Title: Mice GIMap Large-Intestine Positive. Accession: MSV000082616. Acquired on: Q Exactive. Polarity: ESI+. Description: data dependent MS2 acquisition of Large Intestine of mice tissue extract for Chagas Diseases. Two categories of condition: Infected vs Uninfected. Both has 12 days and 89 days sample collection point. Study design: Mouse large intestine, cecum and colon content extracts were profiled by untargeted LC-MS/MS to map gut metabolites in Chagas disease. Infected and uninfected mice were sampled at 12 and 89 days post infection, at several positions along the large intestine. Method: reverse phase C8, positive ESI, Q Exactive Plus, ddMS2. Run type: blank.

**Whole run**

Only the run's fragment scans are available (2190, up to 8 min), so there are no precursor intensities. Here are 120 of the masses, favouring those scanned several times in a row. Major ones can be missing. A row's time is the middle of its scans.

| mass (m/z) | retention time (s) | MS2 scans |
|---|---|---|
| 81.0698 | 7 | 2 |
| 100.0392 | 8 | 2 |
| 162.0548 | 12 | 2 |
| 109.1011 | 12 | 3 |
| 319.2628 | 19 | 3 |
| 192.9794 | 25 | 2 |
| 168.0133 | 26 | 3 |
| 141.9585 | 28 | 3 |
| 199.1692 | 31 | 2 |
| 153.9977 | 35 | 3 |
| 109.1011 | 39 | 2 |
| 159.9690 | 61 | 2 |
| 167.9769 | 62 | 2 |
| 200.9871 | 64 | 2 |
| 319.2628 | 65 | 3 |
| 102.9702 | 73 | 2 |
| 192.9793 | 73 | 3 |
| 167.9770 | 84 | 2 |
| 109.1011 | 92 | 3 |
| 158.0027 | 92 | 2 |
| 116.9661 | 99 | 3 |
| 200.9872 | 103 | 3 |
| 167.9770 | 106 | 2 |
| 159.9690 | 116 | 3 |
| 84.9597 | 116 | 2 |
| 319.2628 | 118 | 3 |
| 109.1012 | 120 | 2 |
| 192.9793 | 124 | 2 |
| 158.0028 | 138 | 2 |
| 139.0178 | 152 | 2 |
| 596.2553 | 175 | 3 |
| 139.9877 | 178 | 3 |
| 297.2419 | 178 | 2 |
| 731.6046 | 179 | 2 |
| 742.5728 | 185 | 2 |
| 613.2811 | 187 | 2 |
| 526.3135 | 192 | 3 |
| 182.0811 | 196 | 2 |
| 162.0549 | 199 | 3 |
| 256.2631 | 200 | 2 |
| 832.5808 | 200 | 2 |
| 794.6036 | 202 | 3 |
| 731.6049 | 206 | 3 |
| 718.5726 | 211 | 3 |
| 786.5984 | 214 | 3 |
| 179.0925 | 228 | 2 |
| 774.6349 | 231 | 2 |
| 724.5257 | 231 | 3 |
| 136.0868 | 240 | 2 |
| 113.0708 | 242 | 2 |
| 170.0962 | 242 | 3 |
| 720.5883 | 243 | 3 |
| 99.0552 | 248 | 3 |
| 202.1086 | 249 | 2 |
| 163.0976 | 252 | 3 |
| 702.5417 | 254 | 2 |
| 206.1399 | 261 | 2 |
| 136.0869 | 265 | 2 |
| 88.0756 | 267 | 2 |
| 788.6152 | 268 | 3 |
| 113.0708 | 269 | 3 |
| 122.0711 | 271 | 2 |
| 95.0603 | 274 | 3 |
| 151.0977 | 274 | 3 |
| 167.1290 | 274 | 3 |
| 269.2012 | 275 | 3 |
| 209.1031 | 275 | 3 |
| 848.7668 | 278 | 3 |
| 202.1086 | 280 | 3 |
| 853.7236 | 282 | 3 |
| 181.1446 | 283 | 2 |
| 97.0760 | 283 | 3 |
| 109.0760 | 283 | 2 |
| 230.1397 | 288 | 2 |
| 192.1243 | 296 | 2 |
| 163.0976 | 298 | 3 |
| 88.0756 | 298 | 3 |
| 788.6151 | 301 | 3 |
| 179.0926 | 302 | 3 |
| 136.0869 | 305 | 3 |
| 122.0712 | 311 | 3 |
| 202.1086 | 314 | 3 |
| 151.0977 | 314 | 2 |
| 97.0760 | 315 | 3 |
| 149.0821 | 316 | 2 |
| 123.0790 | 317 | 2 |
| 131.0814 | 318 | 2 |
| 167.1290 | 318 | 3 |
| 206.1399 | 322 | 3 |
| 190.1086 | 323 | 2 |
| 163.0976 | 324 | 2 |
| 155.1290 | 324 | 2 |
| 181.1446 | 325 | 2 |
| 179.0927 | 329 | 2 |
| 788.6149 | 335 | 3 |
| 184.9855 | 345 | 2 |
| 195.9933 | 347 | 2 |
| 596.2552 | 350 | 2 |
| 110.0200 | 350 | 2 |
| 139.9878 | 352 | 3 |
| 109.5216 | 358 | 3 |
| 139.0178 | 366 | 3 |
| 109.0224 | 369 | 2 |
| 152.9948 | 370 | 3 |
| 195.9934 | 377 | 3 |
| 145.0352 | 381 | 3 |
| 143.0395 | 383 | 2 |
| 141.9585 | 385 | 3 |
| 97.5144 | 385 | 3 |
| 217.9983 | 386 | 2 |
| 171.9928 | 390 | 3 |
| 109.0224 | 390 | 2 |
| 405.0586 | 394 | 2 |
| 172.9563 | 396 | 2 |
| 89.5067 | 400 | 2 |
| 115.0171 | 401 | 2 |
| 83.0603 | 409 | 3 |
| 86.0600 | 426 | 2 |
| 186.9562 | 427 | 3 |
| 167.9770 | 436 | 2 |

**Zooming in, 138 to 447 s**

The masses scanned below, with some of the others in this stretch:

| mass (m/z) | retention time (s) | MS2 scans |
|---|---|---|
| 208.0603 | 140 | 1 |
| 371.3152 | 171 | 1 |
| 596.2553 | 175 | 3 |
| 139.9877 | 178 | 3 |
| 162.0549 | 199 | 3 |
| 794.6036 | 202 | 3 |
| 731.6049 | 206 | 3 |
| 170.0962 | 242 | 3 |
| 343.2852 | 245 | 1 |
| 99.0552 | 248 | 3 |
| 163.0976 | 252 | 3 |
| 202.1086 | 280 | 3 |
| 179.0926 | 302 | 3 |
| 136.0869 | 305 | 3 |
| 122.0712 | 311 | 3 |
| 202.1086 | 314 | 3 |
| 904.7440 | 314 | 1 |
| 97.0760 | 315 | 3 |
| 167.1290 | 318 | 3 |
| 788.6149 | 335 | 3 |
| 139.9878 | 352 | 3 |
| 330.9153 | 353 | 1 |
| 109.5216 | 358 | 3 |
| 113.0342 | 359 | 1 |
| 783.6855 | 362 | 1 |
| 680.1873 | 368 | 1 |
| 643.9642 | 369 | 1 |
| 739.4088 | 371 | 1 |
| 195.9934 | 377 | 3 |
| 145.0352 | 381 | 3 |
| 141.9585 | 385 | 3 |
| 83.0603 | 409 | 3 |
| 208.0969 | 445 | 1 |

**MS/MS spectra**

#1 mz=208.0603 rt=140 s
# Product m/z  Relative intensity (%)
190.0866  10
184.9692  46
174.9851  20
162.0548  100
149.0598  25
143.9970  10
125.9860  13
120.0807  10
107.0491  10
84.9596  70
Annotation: C10H10NO4+; most likely C10H9NO4 as [M+H]+. No structure assigned.

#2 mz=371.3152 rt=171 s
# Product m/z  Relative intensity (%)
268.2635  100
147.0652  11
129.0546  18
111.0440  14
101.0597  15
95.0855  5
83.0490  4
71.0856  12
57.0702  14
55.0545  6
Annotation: Likely Di(2-ethylhexyl) adipate, CCCCC(CC)COC(=O)CCCCC(=O)OCC(CC)CCCC (C22H42O4, [M+H]+).

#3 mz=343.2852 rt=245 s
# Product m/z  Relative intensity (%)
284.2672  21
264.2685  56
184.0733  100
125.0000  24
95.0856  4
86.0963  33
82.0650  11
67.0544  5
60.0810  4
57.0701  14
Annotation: Low-mass fragments fit 86.0963 C5H12N+, 82.0650 C5H8N+, 57.0701 C4H9+.

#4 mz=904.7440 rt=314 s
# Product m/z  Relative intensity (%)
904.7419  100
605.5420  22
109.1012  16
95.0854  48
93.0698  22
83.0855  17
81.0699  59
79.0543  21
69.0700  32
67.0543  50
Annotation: Tentative composition C57H100NaO6+.

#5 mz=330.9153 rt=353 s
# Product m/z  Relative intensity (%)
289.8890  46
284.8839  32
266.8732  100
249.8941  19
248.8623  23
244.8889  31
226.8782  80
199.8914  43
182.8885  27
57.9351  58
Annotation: Likely inorganic or metal-containing ion. Estimated probability 0.80.

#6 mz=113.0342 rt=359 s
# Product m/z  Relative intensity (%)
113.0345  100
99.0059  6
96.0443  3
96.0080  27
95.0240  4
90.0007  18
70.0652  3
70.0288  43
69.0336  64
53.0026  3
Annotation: Composition C4H5N2O2+; not identified further.

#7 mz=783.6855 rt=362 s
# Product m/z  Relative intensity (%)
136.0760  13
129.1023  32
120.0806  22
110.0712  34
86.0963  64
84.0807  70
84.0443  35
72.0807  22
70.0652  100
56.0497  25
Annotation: Low-mass fragments fit 136.0760 C8H10NO+, 129.1023 C6H13N2O+, 120.0806 C8H10N+, 110.0712 C5H8N3+, 86.0963 C5H12N+, 84.0807 C5H10N+, 84.0443 C4H6NO+, 72.0807 C4H10N+, 70.0652 C4H8N+, 56.0497 C3H6N+. Often a marker: 120.0806 (phenylalanine immonium), 110.0712 (histidine immonium), 84.0807 (lysine or pipecolate immonium); isomers are possible.

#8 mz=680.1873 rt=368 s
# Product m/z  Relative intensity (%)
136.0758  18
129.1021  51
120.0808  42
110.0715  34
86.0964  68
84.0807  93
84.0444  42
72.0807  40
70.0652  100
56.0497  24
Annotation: Low-mass fragments fit 136.0758 C8H10NO+, 129.1021 C6H13N2O+, 120.0808 C8H10N+, 110.0715 C5H8N3+, 86.0964 C5H12N+, 84.0807 C5H10N+, 84.0444 C4H6NO+, 72.0807 C4H10N+, 70.0652 C4H8N+, 56.0497 C3H6N+. Often a marker: 136.0758 (tyrosine immonium), 120.0808 (phenylalanine immonium), 110.0715 (histidine immonium); isomers are possible.

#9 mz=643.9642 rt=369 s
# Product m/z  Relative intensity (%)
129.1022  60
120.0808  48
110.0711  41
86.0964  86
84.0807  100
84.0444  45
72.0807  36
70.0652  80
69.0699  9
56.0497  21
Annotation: Low-mass fragments fit 129.1022 C6H13N2O+, 120.0808 C8H10N+, 110.0711 C5H8N3+, 86.0964 C5H12N+, 84.0807 C5H10N+, 84.0444 C4H6NO+, 72.0807 C4H10N+, 70.0652 C4H8N+, 69.0699 C5H9+, 56.0497 C3H6N+. Often a marker: 120.0808 (phenylalanine immonium), 110.0711 (histidine immonium), 86.0964 (leucine or isoleucine immonium); isomers are possible.

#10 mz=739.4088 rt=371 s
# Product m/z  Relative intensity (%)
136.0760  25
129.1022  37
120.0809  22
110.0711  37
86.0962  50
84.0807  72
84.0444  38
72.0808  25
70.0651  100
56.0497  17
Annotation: Low-mass fragments fit 136.0760 C8H10NO+, 129.1022 C6H13N2O+, 120.0809 C8H10N+, 110.0711 C5H8N3+, 86.0962 C5H12N+, 84.0807 C5H10N+, 84.0444 C4H6NO+, 72.0808 C4H10N+, 70.0651 C4H8N+, 56.0497 C3H6N+. Often a marker: 136.0760 (tyrosine immonium), 120.0809 (phenylalanine immonium), 110.0711 (histidine immonium); isomers are possible.

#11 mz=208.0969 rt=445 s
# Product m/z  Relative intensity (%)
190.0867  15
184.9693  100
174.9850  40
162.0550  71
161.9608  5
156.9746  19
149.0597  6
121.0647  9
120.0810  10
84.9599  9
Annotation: C11H14NO3+; most likely C11H13NO3 as [M+H]+. No structure assigned. Some main peaks are unassigned, so the spectrum may be mixed.

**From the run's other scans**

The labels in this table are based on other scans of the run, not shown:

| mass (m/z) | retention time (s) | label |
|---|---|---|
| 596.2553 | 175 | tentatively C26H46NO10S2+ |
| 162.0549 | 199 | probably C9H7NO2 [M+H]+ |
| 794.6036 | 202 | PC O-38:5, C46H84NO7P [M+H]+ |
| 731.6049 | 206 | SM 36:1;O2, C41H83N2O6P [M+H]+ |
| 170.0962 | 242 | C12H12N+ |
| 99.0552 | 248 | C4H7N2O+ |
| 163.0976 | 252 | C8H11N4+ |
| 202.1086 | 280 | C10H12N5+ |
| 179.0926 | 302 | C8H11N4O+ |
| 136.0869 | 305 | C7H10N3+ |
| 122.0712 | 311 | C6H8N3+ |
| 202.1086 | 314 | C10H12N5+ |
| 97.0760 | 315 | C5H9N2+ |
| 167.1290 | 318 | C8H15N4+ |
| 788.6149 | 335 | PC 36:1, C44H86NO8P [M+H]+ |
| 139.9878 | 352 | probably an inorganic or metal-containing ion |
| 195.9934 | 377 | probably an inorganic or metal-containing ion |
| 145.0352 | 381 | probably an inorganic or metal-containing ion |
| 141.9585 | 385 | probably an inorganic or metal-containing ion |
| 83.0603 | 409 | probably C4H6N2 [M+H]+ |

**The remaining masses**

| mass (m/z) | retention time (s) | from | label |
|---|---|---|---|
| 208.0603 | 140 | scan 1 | probably C10H9NO4 [M+H]+ |
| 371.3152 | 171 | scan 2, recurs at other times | likely Di(2-ethylhexyl) adipate, C22H42O4 [M+H]+, usually a lab contaminant (perhaps background, or a peak's tail) |
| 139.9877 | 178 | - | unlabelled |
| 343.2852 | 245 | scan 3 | unlabelled |
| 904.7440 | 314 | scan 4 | perhaps an isotope peak of C57H100NaO6+ |
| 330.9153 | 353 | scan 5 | probably an inorganic or metal-containing ion |
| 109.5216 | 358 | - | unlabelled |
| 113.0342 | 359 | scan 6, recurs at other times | probably C4H5N2O2+ (perhaps background, or a peak's tail) |
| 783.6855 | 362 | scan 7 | unlabelled |
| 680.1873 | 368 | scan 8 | unlabelled |
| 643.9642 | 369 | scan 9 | unlabelled |
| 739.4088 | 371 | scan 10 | unlabelled |
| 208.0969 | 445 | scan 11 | probably C11H13NO3 [M+H]+ (the spectrum may be mixed) |